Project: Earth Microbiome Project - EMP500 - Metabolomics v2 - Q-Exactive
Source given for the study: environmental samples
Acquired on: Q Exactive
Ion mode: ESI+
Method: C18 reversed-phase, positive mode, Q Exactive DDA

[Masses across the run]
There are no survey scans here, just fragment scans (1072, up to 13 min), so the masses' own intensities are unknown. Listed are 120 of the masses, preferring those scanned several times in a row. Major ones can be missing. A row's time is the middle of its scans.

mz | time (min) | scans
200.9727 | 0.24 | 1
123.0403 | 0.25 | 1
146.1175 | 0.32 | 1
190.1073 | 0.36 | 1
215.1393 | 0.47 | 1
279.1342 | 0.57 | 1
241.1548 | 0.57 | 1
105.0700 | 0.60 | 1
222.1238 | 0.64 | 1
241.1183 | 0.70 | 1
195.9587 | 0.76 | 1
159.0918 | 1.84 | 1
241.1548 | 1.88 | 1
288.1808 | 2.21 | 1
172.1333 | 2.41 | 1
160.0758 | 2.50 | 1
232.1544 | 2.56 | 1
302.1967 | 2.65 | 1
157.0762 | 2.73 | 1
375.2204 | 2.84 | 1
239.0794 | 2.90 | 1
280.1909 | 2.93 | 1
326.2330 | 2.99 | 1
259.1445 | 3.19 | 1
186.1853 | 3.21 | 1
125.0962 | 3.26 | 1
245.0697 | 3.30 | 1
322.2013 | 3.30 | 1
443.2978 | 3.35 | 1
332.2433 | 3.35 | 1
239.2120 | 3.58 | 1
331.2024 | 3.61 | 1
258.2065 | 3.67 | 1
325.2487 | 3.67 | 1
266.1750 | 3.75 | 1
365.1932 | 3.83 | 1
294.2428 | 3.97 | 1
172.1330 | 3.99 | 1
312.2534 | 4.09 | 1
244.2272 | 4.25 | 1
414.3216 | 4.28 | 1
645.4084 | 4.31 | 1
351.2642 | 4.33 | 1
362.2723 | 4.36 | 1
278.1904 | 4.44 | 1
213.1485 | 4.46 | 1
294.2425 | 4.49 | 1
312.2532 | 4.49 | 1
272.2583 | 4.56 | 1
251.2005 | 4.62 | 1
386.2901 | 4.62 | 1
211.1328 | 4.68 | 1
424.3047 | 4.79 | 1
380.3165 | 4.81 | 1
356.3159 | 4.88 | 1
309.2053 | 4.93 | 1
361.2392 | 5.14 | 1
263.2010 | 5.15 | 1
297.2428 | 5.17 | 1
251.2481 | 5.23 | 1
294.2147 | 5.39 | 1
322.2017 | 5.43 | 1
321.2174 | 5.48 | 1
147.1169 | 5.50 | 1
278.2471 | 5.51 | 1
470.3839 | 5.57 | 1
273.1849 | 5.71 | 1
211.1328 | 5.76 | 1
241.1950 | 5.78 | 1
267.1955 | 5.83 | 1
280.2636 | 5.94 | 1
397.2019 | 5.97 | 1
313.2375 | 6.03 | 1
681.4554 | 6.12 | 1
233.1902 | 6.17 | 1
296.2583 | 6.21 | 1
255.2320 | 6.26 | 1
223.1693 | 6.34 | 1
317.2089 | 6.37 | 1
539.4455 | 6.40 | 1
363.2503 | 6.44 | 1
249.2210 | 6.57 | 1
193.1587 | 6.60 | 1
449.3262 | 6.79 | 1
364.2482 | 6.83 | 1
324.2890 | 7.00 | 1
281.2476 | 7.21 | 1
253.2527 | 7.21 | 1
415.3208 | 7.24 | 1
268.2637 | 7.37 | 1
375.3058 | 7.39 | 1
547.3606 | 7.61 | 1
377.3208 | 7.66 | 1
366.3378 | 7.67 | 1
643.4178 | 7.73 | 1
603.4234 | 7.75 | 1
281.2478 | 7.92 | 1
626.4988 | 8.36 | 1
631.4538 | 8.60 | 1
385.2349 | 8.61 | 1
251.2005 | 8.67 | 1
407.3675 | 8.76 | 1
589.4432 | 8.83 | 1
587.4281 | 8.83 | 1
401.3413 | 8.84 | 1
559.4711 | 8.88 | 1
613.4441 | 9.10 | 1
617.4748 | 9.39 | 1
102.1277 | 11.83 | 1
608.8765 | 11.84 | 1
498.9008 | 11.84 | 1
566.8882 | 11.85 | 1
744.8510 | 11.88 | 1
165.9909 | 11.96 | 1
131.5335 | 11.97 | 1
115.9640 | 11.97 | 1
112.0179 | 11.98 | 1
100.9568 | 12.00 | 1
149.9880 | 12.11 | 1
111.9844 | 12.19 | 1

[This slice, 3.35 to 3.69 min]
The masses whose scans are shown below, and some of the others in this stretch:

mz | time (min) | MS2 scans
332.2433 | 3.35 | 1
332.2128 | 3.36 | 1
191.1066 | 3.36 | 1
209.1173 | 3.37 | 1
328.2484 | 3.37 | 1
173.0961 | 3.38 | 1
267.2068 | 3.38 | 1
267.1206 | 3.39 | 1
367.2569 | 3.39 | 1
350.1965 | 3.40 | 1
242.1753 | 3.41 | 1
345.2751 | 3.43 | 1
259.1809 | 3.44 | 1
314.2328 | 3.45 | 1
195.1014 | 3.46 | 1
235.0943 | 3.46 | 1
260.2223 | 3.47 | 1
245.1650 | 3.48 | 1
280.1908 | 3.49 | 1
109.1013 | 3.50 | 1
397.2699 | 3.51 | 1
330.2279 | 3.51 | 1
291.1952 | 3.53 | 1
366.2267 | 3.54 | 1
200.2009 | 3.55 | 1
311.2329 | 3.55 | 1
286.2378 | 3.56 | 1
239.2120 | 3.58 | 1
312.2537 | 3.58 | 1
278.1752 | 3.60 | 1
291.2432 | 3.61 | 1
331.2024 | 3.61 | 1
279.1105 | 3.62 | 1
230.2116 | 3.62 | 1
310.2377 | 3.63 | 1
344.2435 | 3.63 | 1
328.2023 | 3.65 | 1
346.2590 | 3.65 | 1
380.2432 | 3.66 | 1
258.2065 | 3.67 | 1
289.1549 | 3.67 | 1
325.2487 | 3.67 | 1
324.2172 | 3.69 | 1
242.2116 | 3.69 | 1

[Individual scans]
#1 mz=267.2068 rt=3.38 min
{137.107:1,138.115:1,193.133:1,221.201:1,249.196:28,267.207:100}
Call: C15H27N2O2+; most likely C15H26N2O2 as [M+H]+. No structure assigned.
Assigned peaks:
  267.207 = C15H27N2O2+ (precursor)
  249.196 = C15H25N2O+ loss of H2O
  221.201 = C14H25N2+ loss of CH2O2

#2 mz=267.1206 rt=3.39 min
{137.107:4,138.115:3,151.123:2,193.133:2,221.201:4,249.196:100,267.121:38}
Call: Best ion formula, uncertain: C12H20NaO5+. This scan alone may not settle the call.

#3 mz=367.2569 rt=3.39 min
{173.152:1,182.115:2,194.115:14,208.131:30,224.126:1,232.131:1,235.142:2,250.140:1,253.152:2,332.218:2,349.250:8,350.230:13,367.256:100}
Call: Best ion formula, uncertain: C18H36N2NaO4+.
Assigned peaks:
  367.256 = C18H36N2NaO4+ (precursor)
  350.230 = C18H33NNaO4+ loss of NH3
  253.152 = C11H22N2NaO3+ loss of C7H14O
  235.142 = C11H20N2NaO2+ loss of C7H16O2
  208.131 = C10H19NNaO2+ loss of C8H17NO2
  194.115 = C9H17NNaO2+ loss of C9H19NO2
  182.115 = C8H17NNaO2+ loss of C10H19NO2

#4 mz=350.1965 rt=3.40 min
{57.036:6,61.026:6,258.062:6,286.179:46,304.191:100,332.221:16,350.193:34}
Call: Best ion formula, uncertain: C19H28NO5+.
Assigned peaks:
  350.193 = C19H28NO5+ (precursor)
  304.191 = C18H26NO3+ loss of CH2O2
  286.179 = C18H24NO2+ loss of CH2O2 + H2O

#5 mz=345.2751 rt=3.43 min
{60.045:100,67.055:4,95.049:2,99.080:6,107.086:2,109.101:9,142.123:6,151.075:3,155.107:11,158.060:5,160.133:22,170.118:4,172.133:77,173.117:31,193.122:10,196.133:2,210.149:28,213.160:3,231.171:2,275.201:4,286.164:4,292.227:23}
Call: Best ion formula, uncertain: C18H37N2O4+. This ion alone may not settle the call.
Assigned peaks:
  292.227 = C18H30NO2+ loss of 2 H2O + NH3
  173.117 = C9H17O3+ loss of C9H20N2O
  172.133 = C9H18NO2+ loss of C9H19NO2
  170.118 = C9H16NO2+ loss of C9H21NO2
  160.133 = C8H18NO2+ loss of C10H19NO2
  155.107 = C9H15O2+ loss of C9H22N2O2
  142.123 = C8H16NO+
  109.101 = C8H13+
  99.080 = C6H11O+
  67.055 = C5H7+
  60.045 = C2H6NO+

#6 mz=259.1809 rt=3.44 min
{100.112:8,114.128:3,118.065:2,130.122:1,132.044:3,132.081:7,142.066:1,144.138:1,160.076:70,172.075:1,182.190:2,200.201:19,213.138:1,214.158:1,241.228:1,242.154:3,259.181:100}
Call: Best formula C16H22N2O as [M+H]+; not identified further.
Assigned peaks:
  259.181 = C16H23N2O+ (precursor)
  160.076 = C10H10NO+ loss of C6H13N
  132.081 = C9H10N+ loss of C7H13NO
  132.044 = C8H6NO+ loss of C8H17N
  114.128 = C7H16N+ loss of C9H7NO
  100.112 = C6H14N+ loss of C10H9NO

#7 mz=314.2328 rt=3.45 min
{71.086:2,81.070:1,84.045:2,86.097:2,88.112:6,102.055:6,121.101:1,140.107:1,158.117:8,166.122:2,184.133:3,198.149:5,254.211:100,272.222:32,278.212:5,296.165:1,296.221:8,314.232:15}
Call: Ion formula C17H32NO4+; adduct and structure open.
Assigned peaks:
  314.232 = C17H32NO4+ (precursor)
  278.212 = C17H28NO2+ loss of 2 H2O
  272.222 = C15H30NO3+ loss of C2H2O
  254.211 = C15H28NO2+ loss of C2H4O2
  198.149 = C11H20NO2+ loss of C6H12O2
  158.117 = C8H16NO2+ loss of C9H16O2
  102.055 = C4H8NO2+
  88.112 = C5H14N+

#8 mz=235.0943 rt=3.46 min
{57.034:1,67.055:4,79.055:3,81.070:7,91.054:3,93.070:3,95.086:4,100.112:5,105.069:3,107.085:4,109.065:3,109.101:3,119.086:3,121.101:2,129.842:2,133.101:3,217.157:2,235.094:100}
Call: Ion formula C11H16NaO4+; adduct and structure open. This ion alone may not settle the call.
Assigned peaks:
  235.094 = C11H16NaO4+ (precursor)
  133.101 = C10H13+ loss of CH3NaO4
  119.086 = C9H11+ loss of C2H5NaO4
  109.101 = C8H13+ loss of C3H3NaO4
  109.065 = C7H9O+ loss of C4H7NaO3
  107.085 = C8H11+ loss of C3H5NaO4
  105.069 = C8H9+ loss of C3H7NaO4
  95.086 = C7H11+ loss of C4H5NaO4
  93.070 = C7H9+ loss of C4H7NaO4
  91.054 = C7H7+ loss of C4H9NaO4
  81.070 = C6H9+ loss of C5H7NaO4
  79.055 = C6H7+ loss of C5H9NaO4
  67.055 = C5H7+ loss of C6H9NaO4
  57.034 = C3H5O+ loss of C8H11NaO3

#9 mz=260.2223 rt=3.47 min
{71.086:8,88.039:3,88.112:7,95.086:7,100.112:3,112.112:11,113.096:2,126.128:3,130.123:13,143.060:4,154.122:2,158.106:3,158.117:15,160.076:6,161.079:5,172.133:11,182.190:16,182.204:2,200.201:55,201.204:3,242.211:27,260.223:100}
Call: C14H30NO3+; most likely C14H29NO3 as [M+H]+. No structure assigned.
Assigned peaks:
  260.223 = C14H30NO3+ (precursor)
  242.211 = C14H28NO2+ loss of H2O
  200.201 = C12H26NO+ loss of C2H4O2
  182.190 = C12H24N+ loss of C2H6O3
  172.133 = C9H18NO2+ loss of C5H12O
  158.117 = C8H16NO2+ loss of C6H14O
  130.123 = C7H16NO+ loss of C7H14O2
  126.128 = C8H16N+ loss of C6H14O3
  113.096 = C7H13O+ loss of C7H17NO2
  112.112 = C7H14N+ loss of C7H16O3
  100.112 = C6H14N+ loss of C8H16O3
  95.086 = C7H11+
  88.112 = C5H14N+ loss of C9H16O3
  88.039 = C3H6NO2+ loss of C11H24O
  71.086 = C5H11+ loss of C9H19NO3

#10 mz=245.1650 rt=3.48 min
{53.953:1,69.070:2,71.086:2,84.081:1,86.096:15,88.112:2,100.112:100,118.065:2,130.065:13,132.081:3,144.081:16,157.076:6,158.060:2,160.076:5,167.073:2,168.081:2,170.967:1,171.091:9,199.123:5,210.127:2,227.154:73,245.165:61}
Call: Ion formula C15H21N2O+; adduct and structure open.
Assigned peaks:
  245.165 = C15H21N2O+ (precursor)
  227.154 = C15H19N2+ loss of H2O
  199.123 = C13H15N2+ loss of C2H6O
  171.091 = C11H11N2+ loss of C4H10O
  160.076 = C10H10NO+ loss of C5H11N
  157.076 = C10H9N2+ loss of C5H12O
  144.081 = C10H10N+ loss of C5H11NO
  130.065 = C9H8N+ loss of C6H13NO
  100.112 = C6H14N+ loss of C9H7NO
  86.096 = C5H12N+ loss of C10H9NO

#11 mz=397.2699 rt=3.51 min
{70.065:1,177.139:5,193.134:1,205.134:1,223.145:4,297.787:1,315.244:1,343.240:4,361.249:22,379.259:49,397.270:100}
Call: Ion formula C21H37N2O5+; adduct and structure open.
Assigned peaks:
  397.270 = C21H37N2O5+ (precursor)
  379.259 = C21H35N2O4+ loss of H2O
  361.249 = C21H33N2O3+ loss of 2 H2O
  223.145 = C12H19N2O2+ loss of C9H18O3
  177.139 = C11H17N2+

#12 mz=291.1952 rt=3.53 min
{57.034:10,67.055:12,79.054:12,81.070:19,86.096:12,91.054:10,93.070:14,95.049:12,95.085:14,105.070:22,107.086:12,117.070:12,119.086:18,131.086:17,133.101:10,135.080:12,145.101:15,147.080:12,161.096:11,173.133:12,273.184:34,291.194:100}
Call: Neutral losses: H2O to 273.184. Small ions: 173.133 C13H17+, 145.101 C11H13+, 135.080 C9H11O+, 133.101 C10H13+, 131.086 C10H11+, 119.086 C9H11+, 117.070 C9H9+, 107.086 C8H11+, 105.070 C8H9+, 95.085 C7H11+, 95.049 C6H7O+, 93.070 C7H9+, 91.054 C7H7+, 86.096 C5H12N+, 81.070 C6H9+, 79.054 C6H7+, 67.055 C5H7+, 57.034 C3H5O+. No confident formula. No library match.

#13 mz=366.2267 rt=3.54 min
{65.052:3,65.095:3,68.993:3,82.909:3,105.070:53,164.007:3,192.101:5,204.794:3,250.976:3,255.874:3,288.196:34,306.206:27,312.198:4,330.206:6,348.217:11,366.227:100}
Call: C20H32NO5+; most likely C20H31NO5 as [M+H]+. No structure assigned.
Assigned peaks:
  366.227 = C20H32NO5+ (precursor)
  348.217 = C20H30NO4+ loss of H2O
  330.206 = C20H28NO3+ loss of 2 H2O
  306.206 = C18H28NO3+ loss of C2H4O2
  288.196 = C18H26NO2+ loss of C2H6O3
  192.101 = C11H14NO2+ loss of C9H18O3
  105.070 = C8H9+

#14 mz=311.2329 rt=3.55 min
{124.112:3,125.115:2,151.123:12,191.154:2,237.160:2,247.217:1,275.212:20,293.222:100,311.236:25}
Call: Ion formula C17H31N2O3+; adduct and structure open.
Assigned peaks:
  311.236 = C17H31N2O3+ (precursor)
  293.222 = C17H29N2O2+ loss of H2O
  275.212 = C17H27N2O+ loss of 2 H2O
  151.123 = C9H15N2+ loss of C8H16O3

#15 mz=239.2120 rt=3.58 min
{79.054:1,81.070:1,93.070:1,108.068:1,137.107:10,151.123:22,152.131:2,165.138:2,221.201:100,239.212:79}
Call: C14H27N2O+; most likely C14H26N2O as [M+H]+. No structure assigned.
Assigned peaks:
  239.212 = C14H27N2O+ (precursor)
  221.201 = C14H25N2+ loss of H2O
  151.123 = C9H15N2+ loss of C5H12O
  137.107 = C8H13N2+ loss of C6H14O

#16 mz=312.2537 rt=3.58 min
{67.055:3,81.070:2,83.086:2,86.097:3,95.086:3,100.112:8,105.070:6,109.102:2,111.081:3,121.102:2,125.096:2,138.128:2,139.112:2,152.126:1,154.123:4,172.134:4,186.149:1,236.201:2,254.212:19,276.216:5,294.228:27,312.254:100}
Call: Best ion formula, uncertain: C18H34NO3+.
Assigned peaks:
  312.254 = C18H34NO3+ (precursor)
  254.212 = C15H28NO2+ loss of C3H6O
  236.201 = C15H26NO+ loss of C3H8O2
  186.149 = C10H20NO2+ loss of C8H14O
  172.134 = C9H18NO2+ loss of C9H16O
  154.123 = C9H16NO+ loss of C9H18O2
  139.112 = C9H15O+ loss of C9H19NO2
  138.128 = C9H16N+ loss of C9H18O3
  125.096 = C8H13O+ loss of C10H21NO2
  111.081 = C7H11O+
  109.102 = C8H13+
  105.070 = C8H9+
  100.112 = C6H14N+
  95.086 = C7H11+
  86.097 = C5H12N+
  83.086 = C6H11+
  81.070 = C6H9+
  67.055 = C5H7+

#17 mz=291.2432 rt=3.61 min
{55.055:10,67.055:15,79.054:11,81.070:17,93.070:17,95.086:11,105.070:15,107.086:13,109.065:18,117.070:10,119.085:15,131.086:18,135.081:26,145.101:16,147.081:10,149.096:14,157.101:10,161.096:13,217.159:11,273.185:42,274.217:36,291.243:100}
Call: Neutral losses: NH3 to 274.217. Small ions: 149.096 C10H13O+, 145.101 C11H13+, 135.081 C9H11O+, 131.086 C10H11+, 119.085 C9H11+, 117.070 C9H9+, 109.065 C7H9O+, 107.086 C8H11+, 105.070 C8H9+, 95.086 C7H11+, 93.070 C7H9+, 81.070 C6H9+, 79.054 C6H7+, 67.055 C5H7+, 55.055 C4H7+. No confident formula. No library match.

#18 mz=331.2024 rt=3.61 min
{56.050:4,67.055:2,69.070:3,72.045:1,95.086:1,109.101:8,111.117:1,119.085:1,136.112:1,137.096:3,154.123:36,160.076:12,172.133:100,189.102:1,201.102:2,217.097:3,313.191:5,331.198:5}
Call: Tentative formulas, best first: C19H27N2O3+, score 0.78. Top candidate: [M+H]+ of C19H26N2O3. Assuming C19H27N2O3+: assigned ions: 313.191 C19H25N2O2+, 172.133 C9H18NO2+, 160.076 C10H10NO+, 154.123 C9H16NO+, 109.101 C8H13+. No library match.

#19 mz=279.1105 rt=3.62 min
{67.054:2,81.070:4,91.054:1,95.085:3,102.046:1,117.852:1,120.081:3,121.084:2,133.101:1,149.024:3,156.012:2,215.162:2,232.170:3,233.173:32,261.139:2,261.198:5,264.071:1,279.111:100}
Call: Small ions: 95.085 C7H11+, 81.070 C6H9+, 67.054 C5H7+. No confident formula. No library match.

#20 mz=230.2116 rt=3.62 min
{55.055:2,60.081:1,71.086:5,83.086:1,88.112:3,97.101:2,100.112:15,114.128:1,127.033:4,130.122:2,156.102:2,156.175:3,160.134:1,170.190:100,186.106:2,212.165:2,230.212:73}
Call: C13H28NO2+; most likely C13H27NO2 as [M+H]+. No structure assigned. Class: Carboxylic acids and derivatives.
Assigned peaks:
  230.212 = C13H28NO2+ (precursor)
  170.190 = C11H24N+ loss of C2H4O2
  100.112 = C6H14N+ loss of C7H14O2
  71.086 = C5H11+ loss of C8H17NO2

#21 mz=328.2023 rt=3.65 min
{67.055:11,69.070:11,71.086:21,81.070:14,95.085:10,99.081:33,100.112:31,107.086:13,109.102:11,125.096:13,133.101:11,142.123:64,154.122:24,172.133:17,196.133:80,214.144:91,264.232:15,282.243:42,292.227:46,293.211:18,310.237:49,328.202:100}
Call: Small ions: 172.133 C9H18NO2+, 154.122 C9H16NO+, 142.123 C8H16NO+, 133.101 C10H13+, 125.096 C8H13O+, 109.102 C8H13+, 107.086 C8H11+, 100.112 C6H14N+, 99.081 C6H11O+, 95.085 C7H11+, 81.070 C6H9+, 71.086 C5H11+, 69.070 C5H9+, 67.055 C5H7+. No confident formula. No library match.

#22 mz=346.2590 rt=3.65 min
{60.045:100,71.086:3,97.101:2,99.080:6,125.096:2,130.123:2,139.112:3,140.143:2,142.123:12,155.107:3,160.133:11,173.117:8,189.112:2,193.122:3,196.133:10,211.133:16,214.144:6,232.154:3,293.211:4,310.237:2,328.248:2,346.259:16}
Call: C18H36NO5+; most likely C18H35NO5 as [M+H]+. No structure assigned. This scan alone may not settle the call.
Possible structures for C18H35NO5 [M+H]+ (probability):
  Broussonetine D, O=C(CCCCO)CCCCCCCCC1NC(CO)C(O)C1O: 7%
  Broussonetine C, O=C(CCCO)CCCCCCCCCC1NC(CO)C(O)C1O: 6%
  none of these: 87%
Assigned peaks:
  346.259 = C18H36NO5+ (precursor)
  293.211 = C18H29O3+ loss of 2 H2O + NH3
  214.144 = C11H20NO3+ loss of C7H16O2
  173.117 = C9H17O3+ loss of C9H19NO2
  160.133 = C8H18NO2+ loss of C10H18O3
  142.123 = C8H16NO+
  99.080 = C6H11O+
  60.045 = C2H6NO+

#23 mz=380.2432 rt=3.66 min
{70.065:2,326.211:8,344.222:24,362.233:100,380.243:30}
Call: Ion formula C21H34NO5+; adduct and structure open.
Assigned peaks:
  380.243 = C21H34NO5+ (precursor)
  362.233 = C21H32NO4+ loss of H2O
  344.222 = C21H30NO3+ loss of 2 H2O
  326.211 = C21H28NO2+ loss of 3 H2O

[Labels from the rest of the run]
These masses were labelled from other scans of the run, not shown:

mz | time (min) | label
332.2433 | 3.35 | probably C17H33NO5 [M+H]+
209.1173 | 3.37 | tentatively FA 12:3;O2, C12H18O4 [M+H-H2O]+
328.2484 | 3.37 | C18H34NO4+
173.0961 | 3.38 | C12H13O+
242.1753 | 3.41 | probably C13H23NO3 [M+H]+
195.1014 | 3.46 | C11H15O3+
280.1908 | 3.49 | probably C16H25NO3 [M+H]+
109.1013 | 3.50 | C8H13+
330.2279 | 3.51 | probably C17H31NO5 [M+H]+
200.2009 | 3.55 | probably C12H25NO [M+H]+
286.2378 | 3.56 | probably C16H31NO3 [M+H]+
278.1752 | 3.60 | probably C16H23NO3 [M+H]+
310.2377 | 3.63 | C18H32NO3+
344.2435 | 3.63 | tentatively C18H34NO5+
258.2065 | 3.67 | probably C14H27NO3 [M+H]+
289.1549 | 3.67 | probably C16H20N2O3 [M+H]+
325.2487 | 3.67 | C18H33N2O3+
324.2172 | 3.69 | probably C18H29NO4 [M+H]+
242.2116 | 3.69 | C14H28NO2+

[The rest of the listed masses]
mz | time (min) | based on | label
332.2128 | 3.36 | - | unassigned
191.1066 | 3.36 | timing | probably [M+H-2H2O]+ of the molecule that gives 209.1173 (tentatively FA 12:3;O2)
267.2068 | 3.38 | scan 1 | probably C15H26N2O2 [M+H]+
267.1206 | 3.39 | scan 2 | tentatively C12H20NaO5+
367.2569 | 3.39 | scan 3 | tentatively C18H36N2NaO4+
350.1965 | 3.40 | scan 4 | tentatively C19H28NO5+
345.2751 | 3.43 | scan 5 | tentatively C18H37N2O4+
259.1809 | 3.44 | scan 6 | probably C16H22N2O [M+H]+
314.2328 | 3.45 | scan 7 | C17H32NO4+
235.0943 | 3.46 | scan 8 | probably C11H16NaO4+
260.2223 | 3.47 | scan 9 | probably C14H29NO3 [M+H]+
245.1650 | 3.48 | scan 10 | C15H21N2O+
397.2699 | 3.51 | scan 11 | C21H37N2O5+
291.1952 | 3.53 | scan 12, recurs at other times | unassigned (perhaps background, or a peak's tail)
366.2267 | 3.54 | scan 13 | probably C20H31NO5 [M+H]+
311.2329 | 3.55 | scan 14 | C17H31N2O3+
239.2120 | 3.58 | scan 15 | probably C14H26N2O [M+H]+
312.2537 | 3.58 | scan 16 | tentatively C18H34NO3+
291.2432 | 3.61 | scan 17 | unassigned
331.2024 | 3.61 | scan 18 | unassigned
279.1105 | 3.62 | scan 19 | unassigned
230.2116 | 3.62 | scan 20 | probably C13H27NO2 [M+H]+
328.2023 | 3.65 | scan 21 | unassigned
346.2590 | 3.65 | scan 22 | probably C18H35NO5 [M+H]+
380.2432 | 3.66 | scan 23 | C21H34NO5+

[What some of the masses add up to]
- At 3.37 min, 2 masses probably come from one molecule, tentatively FA 12:3;O2 (C12H18O4): 209.1173 [M+H-H2O]+ and 191.1066 [M+H-2H2O]+.